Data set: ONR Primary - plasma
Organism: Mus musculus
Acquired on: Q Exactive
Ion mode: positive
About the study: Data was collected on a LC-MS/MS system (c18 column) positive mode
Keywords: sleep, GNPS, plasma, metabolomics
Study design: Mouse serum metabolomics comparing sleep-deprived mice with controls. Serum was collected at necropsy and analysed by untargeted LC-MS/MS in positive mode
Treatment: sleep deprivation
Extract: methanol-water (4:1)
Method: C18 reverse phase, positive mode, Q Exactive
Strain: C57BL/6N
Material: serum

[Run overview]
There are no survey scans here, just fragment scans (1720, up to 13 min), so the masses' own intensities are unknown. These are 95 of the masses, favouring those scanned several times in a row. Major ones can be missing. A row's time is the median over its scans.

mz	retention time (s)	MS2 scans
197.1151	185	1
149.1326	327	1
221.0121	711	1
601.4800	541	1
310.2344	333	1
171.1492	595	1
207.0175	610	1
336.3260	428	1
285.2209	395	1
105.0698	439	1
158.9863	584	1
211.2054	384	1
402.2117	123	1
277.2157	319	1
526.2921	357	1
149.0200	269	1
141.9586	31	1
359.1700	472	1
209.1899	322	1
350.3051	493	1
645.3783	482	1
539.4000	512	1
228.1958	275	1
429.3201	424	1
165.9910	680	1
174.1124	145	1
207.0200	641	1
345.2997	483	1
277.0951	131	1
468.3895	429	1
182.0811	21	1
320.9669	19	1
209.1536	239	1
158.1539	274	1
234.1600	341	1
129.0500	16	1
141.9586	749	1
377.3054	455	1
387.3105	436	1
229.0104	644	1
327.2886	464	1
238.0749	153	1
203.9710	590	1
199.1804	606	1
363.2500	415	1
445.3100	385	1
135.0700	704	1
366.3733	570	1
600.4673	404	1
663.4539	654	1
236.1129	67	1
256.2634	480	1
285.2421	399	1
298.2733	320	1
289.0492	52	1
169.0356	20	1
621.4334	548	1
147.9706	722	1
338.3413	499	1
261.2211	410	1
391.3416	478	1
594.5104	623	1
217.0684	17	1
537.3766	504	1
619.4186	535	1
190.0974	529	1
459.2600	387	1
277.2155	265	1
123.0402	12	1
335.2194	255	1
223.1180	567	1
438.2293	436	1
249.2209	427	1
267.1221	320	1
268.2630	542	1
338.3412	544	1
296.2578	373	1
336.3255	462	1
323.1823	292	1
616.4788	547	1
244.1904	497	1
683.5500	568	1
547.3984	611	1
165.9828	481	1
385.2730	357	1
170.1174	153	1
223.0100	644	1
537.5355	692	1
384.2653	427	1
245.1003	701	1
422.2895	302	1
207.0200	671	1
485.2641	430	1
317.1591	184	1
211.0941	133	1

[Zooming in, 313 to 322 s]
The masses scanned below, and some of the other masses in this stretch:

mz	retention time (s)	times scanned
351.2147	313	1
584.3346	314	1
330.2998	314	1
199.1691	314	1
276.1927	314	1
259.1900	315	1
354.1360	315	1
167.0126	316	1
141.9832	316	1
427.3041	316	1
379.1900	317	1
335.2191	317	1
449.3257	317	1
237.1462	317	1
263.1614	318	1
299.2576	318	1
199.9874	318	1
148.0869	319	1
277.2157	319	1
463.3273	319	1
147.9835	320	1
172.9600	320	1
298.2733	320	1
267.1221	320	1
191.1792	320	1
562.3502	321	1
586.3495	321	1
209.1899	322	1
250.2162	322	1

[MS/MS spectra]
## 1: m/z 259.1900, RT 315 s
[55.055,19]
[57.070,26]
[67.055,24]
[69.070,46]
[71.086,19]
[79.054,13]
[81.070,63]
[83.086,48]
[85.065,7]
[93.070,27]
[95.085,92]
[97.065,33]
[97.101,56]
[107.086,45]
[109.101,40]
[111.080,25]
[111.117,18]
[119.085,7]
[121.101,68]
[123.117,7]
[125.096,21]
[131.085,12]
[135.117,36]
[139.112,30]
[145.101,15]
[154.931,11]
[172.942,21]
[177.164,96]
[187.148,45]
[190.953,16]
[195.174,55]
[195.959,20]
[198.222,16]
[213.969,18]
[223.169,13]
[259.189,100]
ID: [M+H]+ of C14H26O4; probably Tetradecanedioic acid, O=C(O)CCCCCCCCCCCCC(=O)O or a near isomer. Class: Fatty Acyls.
Peak formulas, by exact mass:
- 55.055 = C4H7+
- 57.070 = C4H9+
- 67.055 = C5H7+
- 69.070 = C5H9+
- 71.086 = C5H11+
- 79.054 = C6H7+
- 81.070 = C6H9+
- 83.086 = C6H11+
- 85.065 = C5H9O+
- 93.070 = C7H9+
- 95.085 = C7H11+
- 97.065 = C6H9O+
- 97.101 = C7H13+
- 107.086 = C8H11+
- 109.101 = C8H13+
- 111.080 = C7H11O+
- 111.117 = C8H15+
- 119.085 = C9H11+
- 121.101 = C9H13+
- 123.117 = C9H15+
- 125.096 = C8H13O+
- 131.085 = C10H11+
- 135.117 = C10H15+
- 139.112 = C9H15O+
- 145.101 = C11H13+
- 177.164 = C13H21+
- 187.148 = C14H19+
- 195.174 = C13H23O+ (loss of CH2O2 + H2O)
- 223.169 = C14H23O2+ (loss of 2 H2O)
- 259.189 = precursor

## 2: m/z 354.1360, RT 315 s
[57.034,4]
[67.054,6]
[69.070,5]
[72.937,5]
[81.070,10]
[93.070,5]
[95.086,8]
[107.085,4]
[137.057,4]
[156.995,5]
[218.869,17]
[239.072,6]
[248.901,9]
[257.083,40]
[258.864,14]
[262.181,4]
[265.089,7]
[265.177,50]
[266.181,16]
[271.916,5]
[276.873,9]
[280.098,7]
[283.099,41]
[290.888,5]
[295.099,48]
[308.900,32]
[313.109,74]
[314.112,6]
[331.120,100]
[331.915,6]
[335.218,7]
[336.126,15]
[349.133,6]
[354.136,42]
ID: Precursor loses H2O to 336.126. By mass alone: 95.086 C7H11+, 93.070 C7H9+, 81.070 C6H9+, 67.054 C5H7+.

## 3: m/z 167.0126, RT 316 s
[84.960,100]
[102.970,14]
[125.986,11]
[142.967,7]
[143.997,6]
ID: Likely inorganic or metal-containing ion.

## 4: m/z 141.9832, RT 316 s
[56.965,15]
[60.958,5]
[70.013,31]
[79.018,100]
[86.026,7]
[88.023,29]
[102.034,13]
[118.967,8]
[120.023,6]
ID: By mass alone: 79.018 C5H3O+.

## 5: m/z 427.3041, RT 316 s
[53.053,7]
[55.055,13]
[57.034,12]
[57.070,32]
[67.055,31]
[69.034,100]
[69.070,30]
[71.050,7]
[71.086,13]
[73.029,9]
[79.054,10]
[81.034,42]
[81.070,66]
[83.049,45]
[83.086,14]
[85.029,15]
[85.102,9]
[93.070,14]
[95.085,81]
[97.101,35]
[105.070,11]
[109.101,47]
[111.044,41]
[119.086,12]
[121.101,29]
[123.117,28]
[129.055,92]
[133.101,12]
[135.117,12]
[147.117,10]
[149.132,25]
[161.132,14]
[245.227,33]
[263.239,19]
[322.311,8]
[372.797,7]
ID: The ion is C24H43O6+. Class: Fatty Acyls.
Candidates, with the chance of each:
- CCCCCC=CCC=CCCCCCCCC(=O)OC(CO)C1OCC(O)C1O as [M+H]+: 0.09
- CCCCCCC(O)CC=CCCCCCCCC(=O)OC(CO)C1OCC(O)C1O as [M+H-H2O]+: 0.04
- other: 0.87
Peak formulas, by exact mass:
- 55.055 = C4H7+
- 57.034 = C3H5O+
- 57.070 = C4H9+
- 67.055 = C5H7+
- 69.034 = C4H5O+
- 69.070 = C5H9+
- 71.050 = C4H7O+
- 71.086 = C5H11+
- 73.029 = C3H5O2+
- 79.054 = C6H7+
- 81.034 = C5H5O+
- 81.070 = C6H9+
- 83.049 = C5H7O+
- 83.086 = C6H11+
- 85.029 = C4H5O2+
- 85.102 = C6H13+
- 93.070 = C7H9+
- 95.085 = C7H11+
- 97.101 = C7H13+
- 105.070 = C8H9+
- 109.101 = C8H13+
- 111.044 = C6H7O2+
- 119.086 = C9H11+
- 121.101 = C9H13+
- 123.117 = C9H15+
- 129.055 = C6H9O3+
- 133.101 = C10H13+
- 135.117 = C10H15+
- 147.117 = C11H15+
- 149.132 = C11H17+
- 161.132 = C12H17+
- 245.227 = C18H29+

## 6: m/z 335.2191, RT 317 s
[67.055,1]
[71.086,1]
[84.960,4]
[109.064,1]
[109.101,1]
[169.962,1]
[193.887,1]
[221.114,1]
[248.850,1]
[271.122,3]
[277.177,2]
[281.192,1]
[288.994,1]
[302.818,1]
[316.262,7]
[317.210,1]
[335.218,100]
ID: The ion is C18H32NaO4+. This ion alone may not settle the call.

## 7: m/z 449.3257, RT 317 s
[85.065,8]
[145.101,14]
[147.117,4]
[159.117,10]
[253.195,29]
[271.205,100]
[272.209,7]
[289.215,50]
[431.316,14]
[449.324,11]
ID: The ion is C27H45O5+. Class: Steroids and steroid derivatives.
Peak formulas, by exact mass:
- 85.065 = C5H9O+
- 145.101 = C11H13+
- 147.117 = C11H15+
- 159.117 = C12H15+
- 271.205 = C19H27O+
- 289.215 = C19H29O2+
- 431.316 = C27H43O4+ (loss of H2O)
- 449.324 = precursor

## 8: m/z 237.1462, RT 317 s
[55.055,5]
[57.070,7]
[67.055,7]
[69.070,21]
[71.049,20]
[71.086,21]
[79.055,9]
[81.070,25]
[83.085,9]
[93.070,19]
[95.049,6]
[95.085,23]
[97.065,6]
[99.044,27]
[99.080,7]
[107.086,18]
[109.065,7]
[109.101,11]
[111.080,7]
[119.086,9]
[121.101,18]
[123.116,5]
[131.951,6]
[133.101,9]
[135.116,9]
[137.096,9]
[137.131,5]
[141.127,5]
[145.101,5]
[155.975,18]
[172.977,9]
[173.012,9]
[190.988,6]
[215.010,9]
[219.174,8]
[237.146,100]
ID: By mass alone: 145.101 C11H13+, 141.127 C9H17O+, 135.116 C10H15+, 123.116 C9H15+, 111.080 C7H11O+, 109.101 C8H13+, 99.080 C6H11O+, 99.044 C5H7O2+, 97.065 C6H9O+, 95.085 C7H11+, 83.085 C6H11+, 81.070 C6H9+, 71.086 C5H11+, 71.049 C4H7O+, 69.070 C5H9+, 67.055 C5H7+, 57.070 C4H9+, 55.055 C4H7+.

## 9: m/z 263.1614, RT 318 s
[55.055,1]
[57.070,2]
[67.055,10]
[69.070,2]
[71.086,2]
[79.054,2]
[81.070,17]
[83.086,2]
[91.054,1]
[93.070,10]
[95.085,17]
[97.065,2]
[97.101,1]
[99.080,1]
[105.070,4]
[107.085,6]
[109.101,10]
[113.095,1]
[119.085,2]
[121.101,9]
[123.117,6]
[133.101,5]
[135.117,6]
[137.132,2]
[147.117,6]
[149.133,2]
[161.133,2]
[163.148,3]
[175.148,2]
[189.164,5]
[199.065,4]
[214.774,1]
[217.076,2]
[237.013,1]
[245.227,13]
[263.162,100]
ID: Ion formula probably C14H24NaO3+.
Peak formulas, by exact mass:
- 55.055 = C4H7+
- 57.070 = C4H9+
- 67.055 = C5H7+
- 69.070 = C5H9+
- 71.086 = C5H11+
- 79.054 = C6H7+
- 81.070 = C6H9+
- 83.086 = C6H11+
- 91.054 = C7H7+
- 93.070 = C7H9+
- 95.085 = C7H11+
- 97.065 = C6H9O+
- 97.101 = C7H13+
- 99.080 = C6H11O+
- 105.070 = C8H9+
- 107.085 = C8H11+
- 109.101 = C8H13+
- 113.095 = C7H13O+
- 119.085 = C9H11+
- 121.101 = C9H13+
- 123.117 = C9H15+
- 133.101 = C10H13+
- 135.117 = C10H15+
- 137.132 = C10H17+
- 147.117 = C11H15+
- 149.133 = C11H17+
- 161.133 = C12H17+
- 163.148 = C12H19+
- 175.148 = C13H19+
- 189.164 = C14H21+
- 263.162 = precursor

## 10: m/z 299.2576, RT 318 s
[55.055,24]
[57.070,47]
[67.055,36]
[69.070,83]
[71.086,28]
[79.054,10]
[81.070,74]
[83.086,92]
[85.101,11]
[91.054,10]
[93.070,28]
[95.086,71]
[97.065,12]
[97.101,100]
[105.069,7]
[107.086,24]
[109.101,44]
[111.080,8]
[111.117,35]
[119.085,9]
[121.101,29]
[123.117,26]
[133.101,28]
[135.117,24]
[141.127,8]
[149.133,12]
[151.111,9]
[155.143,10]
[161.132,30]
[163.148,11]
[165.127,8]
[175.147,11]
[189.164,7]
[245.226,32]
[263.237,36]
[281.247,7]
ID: The ion is C18H35O3+.
Peak formulas, by exact mass:
- 55.055 = C4H7+
- 57.070 = C4H9+
- 67.055 = C5H7+
- 69.070 = C5H9+
- 71.086 = C5H11+
- 79.054 = C6H7+
- 81.070 = C6H9+
- 83.086 = C6H11+
- 85.101 = C6H13+
- 91.054 = C7H7+
- 93.070 = C7H9+
- 95.086 = C7H11+
- 97.065 = C6H9O+
- 97.101 = C7H13+
- 105.069 = C8H9+
- 107.086 = C8H11+
- 109.101 = C8H13+
- 111.080 = C7H11O+
- 111.117 = C8H15+
- 119.085 = C9H11+
- 121.101 = C9H13+
- 123.117 = C9H15+
- 133.101 = C10H13+
- 135.117 = C10H15+
- 141.127 = C9H17O+
- 149.133 = C11H17+
- 151.111 = C10H15O+
- 155.143 = C10H19O+
- 161.132 = C12H17+
- 163.148 = C12H19+
- 245.226 = C18H29+ (loss of 3 H2O)
- 263.237 = C18H31O+ (loss of 2 H2O)
- 281.247 = C18H33O2+ (loss of H2O)

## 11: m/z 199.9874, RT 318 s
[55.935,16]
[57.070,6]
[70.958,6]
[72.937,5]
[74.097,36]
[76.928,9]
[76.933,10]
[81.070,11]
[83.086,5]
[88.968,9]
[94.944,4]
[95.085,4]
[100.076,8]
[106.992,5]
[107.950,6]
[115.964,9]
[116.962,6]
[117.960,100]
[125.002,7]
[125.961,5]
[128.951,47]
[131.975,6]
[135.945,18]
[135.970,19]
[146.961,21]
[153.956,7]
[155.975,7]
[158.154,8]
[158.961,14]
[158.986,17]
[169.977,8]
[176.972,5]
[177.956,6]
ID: Likely inorganic or metal-containing ion.

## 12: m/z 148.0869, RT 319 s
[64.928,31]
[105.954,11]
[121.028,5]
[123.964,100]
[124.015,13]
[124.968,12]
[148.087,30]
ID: Ion formula probably C8H10N3+. This spectrum alone may not be enough to confirm it. Much of the strong signal is not assigned to this ion.

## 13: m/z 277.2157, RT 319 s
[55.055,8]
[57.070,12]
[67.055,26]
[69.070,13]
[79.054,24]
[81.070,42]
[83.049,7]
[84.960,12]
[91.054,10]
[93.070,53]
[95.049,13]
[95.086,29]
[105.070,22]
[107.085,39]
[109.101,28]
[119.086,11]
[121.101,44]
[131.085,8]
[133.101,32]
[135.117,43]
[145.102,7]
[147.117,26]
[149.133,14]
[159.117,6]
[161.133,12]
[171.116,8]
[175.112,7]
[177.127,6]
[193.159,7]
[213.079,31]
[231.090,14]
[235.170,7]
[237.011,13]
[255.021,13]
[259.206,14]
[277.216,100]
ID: The ion is C18H29O2+. Class: Fatty Acyls. Possibly formed in the source.
Peak formulas, by exact mass:
- 55.055 = C4H7+
- 57.070 = C4H9+
- 67.055 = C5H7+
- 69.070 = C5H9+
- 79.054 = C6H7+
- 81.070 = C6H9+
- 83.049 = C5H7O+
- 91.054 = C7H7+
- 93.070 = C7H9+
- 95.049 = C6H7O+
- 95.086 = C7H11+
- 105.070 = C8H9+
- 107.085 = C8H11+
- 109.101 = C8H13+
- 119.086 = C9H11+
- 121.101 = C9H13+
- 131.085 = C10H11+
- 133.101 = C10H13+
- 135.117 = C10H15+
- 145.102 = C11H13+
- 147.117 = C11H15+
- 149.133 = C11H17+
- 159.117 = C12H15+
- 161.133 = C12H17+
- 175.112 = C12H15O+
- 177.127 = C12H17O+
- 193.159 = C13H21O+ (loss of C5H8O)
- 259.206 = C18H27O+ (loss of H2O)
- 277.216 = precursor

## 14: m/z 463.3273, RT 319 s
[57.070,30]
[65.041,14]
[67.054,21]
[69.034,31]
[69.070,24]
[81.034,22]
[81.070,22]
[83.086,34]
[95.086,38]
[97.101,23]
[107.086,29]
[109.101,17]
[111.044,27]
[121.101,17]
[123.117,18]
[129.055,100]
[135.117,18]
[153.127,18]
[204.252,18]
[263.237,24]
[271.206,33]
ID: C24H47O8+; most likely C24H46O8 as [M+H]+. No structure assigned.
Candidates for C24H46O8 [M+H]+, with the chance of each:
- CCCCCCCCC1OC1CCCCCCCC(=O)OCC(O)C(O)C(O)C(O)CO: 0.09
- CCCCCCCCC(O)C(O)CCCCCCCC(=O)OCC(O)C1OCC(O)C1O (in silico): 0.07
- other: 0.84
Peak formulas, by exact mass:
- 57.070 = C4H9+
- 67.054 = C5H7+
- 69.034 = C4H5O+
- 69.070 = C5H9+
- 81.034 = C5H5O+
- 81.070 = C6H9+
- 83.086 = C6H11+
- 95.086 = C7H11+
- 97.101 = C7H13+
- 107.086 = C8H11+
- 109.101 = C8H13+
- 111.044 = C6H7O2+
- 121.101 = C9H13+
- 123.117 = C9H15+
- 129.055 = C6H9O3+
- 135.117 = C10H15+
- 153.127 = C10H17O+

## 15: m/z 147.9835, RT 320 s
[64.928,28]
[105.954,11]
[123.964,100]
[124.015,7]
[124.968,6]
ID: Likely inorganic or metal-containing ion.

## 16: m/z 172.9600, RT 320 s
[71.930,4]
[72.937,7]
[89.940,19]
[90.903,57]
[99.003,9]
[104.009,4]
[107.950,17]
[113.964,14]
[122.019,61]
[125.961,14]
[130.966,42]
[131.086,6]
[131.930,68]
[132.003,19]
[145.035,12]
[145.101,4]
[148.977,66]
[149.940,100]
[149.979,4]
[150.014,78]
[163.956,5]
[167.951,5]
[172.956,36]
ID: Likely inorganic or metal-containing ion.

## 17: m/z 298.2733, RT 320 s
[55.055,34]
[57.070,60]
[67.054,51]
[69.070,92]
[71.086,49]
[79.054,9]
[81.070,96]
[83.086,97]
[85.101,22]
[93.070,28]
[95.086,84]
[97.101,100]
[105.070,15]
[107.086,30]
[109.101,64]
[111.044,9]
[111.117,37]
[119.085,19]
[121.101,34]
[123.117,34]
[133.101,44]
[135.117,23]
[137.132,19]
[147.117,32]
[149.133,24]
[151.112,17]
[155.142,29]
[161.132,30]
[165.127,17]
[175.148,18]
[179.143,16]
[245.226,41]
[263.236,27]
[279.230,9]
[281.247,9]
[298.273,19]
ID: The ion is C18H36NO2+.
Peak formulas, by exact mass:
- 55.055 = C4H7+
- 57.070 = C4H9+
- 67.054 = C5H7+
- 69.070 = C5H9+
- 71.086 = C5H11+
- 79.054 = C6H7+
- 81.070 = C6H9+
- 83.086 = C6H11+
- 85.101 = C6H13+
- 93.070 = C7H9+
- 95.086 = C7H11+
- 97.101 = C7H13+
- 105.070 = C8H9+
- 107.086 = C8H11+
- 109.101 = C8H13+
- 111.044 = C6H7O2+
- 111.117 = C8H15+
- 119.085 = C9H11+
- 121.101 = C9H13+
- 123.117 = C9H15+
- 133.101 = C10H13+
- 135.117 = C10H15+
- 137.132 = C10H17+
- 147.117 = C11H15+
- 149.133 = C11H17+
- 151.112 = C10H15O+
- 155.142 = C10H19O+
- 161.132 = C12H17+
- 245.226 = C18H29+ (loss of 2 H2O + NH3)
- 263.236 = C18H31O+ (loss of H2O + NH3)
- 281.247 = C18H33O2+ (loss of NH3)
- 298.273 = precursor

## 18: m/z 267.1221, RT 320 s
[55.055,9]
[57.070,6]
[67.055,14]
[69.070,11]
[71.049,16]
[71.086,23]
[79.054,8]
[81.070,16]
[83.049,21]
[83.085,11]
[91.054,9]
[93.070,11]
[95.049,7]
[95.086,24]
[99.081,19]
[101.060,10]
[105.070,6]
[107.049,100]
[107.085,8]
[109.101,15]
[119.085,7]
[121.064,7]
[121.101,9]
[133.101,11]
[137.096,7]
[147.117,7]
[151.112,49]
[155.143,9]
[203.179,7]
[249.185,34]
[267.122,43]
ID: The ion is C14H19O5+.
Peak formulas, by exact mass:
- 55.055 = C4H7+
- 57.070 = C4H9+
- 67.055 = C5H7+
- 69.070 = C5H9+
- 71.049 = C4H7O+
- 71.086 = C5H11+
- 79.054 = C6H7+
- 81.070 = C6H9+
- 83.049 = C5H7O+
- 83.085 = C6H11+
- 91.054 = C7H7+
- 93.070 = C7H9+
- 95.049 = C6H7O+
- 95.086 = C7H11+
- 99.081 = C6H11O+
- 101.060 = C5H9O2+
- 105.070 = C8H9+
- 107.049 = C7H7O+
- 107.085 = C8H11+
- 109.101 = C8H13+
- 119.085 = C9H11+
- 121.064 = C8H9O+
- 121.101 = C9H13+
- 133.101 = C10H13+
- 137.096 = C9H13O+
- 147.117 = C11H15+
- 151.112 = C10H15O+
- 267.122 = precursor

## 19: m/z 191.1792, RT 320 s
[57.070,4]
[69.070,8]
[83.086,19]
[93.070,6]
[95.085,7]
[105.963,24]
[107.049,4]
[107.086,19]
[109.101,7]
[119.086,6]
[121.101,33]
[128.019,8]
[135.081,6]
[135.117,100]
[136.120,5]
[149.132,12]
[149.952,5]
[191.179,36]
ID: The ion is C14H23+.
Peak formulas, by exact mass:
- 57.070 = C4H9+
- 69.070 = C5H9+
- 83.086 = C6H11+
- 93.070 = C7H9+ (loss of C7H14)
- 95.085 = C7H11+ (loss of C7H12)
- 107.086 = C8H11+ (loss of C6H12)
- 109.101 = C8H13+ (loss of C6H10)
- 119.086 = C9H11+ (loss of C5H12)
- 121.101 = C9H13+ (loss of C5H10)
- 135.117 = C10H15+ (loss of C4H8)
- 149.132 = C11H17+ (loss of C3H6)
- 191.179 = precursor

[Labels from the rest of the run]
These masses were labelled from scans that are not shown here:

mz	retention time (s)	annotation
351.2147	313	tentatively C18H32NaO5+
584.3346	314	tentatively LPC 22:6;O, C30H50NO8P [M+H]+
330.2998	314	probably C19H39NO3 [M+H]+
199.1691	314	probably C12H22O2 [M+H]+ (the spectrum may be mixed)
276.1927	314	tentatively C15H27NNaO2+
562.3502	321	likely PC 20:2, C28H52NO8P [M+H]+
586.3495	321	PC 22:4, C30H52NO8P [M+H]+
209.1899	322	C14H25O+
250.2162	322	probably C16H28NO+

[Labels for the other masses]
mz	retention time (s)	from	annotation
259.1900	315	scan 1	likely Tetradecanedioic acid or an isomer, C14H26O4 [M+H]+
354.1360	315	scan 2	unlabelled
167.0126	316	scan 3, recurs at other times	probably an inorganic or metal-containing ion (perhaps background, or a peak's tail)
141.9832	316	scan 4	unlabelled
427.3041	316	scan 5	C24H43O6+
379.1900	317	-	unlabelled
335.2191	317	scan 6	probably C18H32NaO4+
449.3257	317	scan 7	C27H45O5+
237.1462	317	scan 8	unlabelled
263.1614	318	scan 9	tentatively C14H24NaO3+
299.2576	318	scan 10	C18H35O3+
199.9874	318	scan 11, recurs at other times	probably an inorganic or metal-containing ion (perhaps background, or a peak's tail)
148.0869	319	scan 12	tentatively C8H10N3+ (the spectrum may be mixed)
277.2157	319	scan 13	C18H29O2+
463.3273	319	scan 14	probably C24H46O8 [M+H]+
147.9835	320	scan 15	probably an inorganic or metal-containing ion
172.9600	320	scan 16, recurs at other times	probably an inorganic or metal-containing ion (perhaps background, or a peak's tail)
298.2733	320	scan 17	C18H36NO2+
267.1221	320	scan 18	C14H19O5+
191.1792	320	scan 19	C14H23+